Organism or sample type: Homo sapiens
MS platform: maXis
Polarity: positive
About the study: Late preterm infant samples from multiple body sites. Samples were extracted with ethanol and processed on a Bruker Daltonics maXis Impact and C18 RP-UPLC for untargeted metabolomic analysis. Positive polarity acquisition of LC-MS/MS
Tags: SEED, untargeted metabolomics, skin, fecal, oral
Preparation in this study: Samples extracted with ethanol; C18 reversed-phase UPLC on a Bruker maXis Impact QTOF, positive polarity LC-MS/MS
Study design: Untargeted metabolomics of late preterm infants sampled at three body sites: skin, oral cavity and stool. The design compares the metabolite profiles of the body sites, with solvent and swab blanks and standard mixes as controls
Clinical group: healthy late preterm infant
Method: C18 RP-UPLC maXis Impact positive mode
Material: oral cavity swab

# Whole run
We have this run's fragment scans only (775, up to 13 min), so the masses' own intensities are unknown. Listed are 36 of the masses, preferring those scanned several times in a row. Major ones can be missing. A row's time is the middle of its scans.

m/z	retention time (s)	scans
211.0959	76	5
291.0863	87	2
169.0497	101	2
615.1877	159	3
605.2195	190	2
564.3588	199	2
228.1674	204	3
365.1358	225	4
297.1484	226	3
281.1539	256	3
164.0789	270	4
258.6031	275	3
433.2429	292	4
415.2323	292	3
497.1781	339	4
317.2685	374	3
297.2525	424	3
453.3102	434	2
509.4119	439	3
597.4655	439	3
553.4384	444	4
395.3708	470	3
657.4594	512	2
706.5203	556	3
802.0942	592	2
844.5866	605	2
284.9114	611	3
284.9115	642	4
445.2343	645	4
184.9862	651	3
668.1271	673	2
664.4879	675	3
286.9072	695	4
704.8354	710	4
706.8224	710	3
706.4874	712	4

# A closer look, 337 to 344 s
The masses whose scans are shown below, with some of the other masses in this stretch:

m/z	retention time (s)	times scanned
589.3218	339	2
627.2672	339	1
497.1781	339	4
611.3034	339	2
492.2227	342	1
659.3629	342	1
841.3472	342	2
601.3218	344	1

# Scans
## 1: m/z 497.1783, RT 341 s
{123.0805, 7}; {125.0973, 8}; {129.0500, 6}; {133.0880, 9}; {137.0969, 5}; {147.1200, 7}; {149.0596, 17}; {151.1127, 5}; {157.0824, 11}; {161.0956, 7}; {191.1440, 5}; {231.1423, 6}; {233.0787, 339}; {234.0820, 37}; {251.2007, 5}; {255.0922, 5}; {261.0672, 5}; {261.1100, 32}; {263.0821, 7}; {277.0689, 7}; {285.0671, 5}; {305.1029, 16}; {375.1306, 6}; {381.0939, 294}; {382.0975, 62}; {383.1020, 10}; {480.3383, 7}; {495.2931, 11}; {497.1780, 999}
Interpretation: Likely formula C25H30O9 ([M+Na]+, ion C25H30NaO9+).

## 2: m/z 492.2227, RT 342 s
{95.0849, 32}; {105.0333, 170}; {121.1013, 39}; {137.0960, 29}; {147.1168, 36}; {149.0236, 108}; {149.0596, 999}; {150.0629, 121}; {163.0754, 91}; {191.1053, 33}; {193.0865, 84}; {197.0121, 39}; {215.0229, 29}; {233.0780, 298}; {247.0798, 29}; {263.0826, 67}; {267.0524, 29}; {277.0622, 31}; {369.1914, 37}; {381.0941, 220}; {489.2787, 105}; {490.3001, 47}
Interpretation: Appears at about the same time as scan 1, and together they fit one molecule, C25H30O9, as [M+Na]+ there and [M+NH4]+ here. That would make the ion C25H34NO9+.
Peak formulas, by exact mass:
  193.0865: C11H13O3+
  163.0754: C10H11O2+
  149.0596: C9H9O2+
  149.0236: C8H5O3+
  105.0333: C7H5O+

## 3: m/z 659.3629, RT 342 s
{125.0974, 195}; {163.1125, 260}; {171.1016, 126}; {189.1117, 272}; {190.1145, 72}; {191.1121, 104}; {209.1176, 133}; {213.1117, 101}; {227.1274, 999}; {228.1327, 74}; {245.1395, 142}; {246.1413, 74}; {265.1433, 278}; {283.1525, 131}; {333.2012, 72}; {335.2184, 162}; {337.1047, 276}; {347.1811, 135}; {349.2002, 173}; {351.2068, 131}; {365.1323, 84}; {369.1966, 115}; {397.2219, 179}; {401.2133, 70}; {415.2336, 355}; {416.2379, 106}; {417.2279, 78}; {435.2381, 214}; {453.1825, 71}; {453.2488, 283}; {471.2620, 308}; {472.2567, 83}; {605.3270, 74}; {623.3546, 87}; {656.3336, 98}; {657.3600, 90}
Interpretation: Tentative composition C33H55O13+. This scan alone may not settle the call.
Peak formulas, by exact mass:
  453.2488: C24H37O8+
  435.2381: C24H35O7+
  415.2336: C21H35O8+
  397.2219: C21H33O7+
  347.1811: C27H23+
  265.1433: C15H21O4+
  245.1395: C12H21O5+
  227.1274: C12H19O4+
  213.1117: C11H17O4+
  209.1176: C12H17O3+
  189.1117: C9H17O4+
  171.1016: C9H15O3+
  163.1125: C11H15O+
  125.0974: C8H13O+

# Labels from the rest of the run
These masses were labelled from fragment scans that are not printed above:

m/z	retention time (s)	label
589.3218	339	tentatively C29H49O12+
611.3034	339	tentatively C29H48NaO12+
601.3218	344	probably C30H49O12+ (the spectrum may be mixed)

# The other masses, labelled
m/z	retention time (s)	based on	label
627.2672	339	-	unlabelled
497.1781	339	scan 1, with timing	probably [M+Na]+ of the molecule that gives 492.2227 (C25H30O9)
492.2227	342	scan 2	probably C25H30O9 [M+NH4]+
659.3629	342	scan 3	tentatively C33H55O13+
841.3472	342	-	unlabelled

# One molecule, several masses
- At 342 s, 2 masses probably come from one molecule, C25H30O9: 492.2227 [M+NH4]+ and 497.1781 [M+Na]+.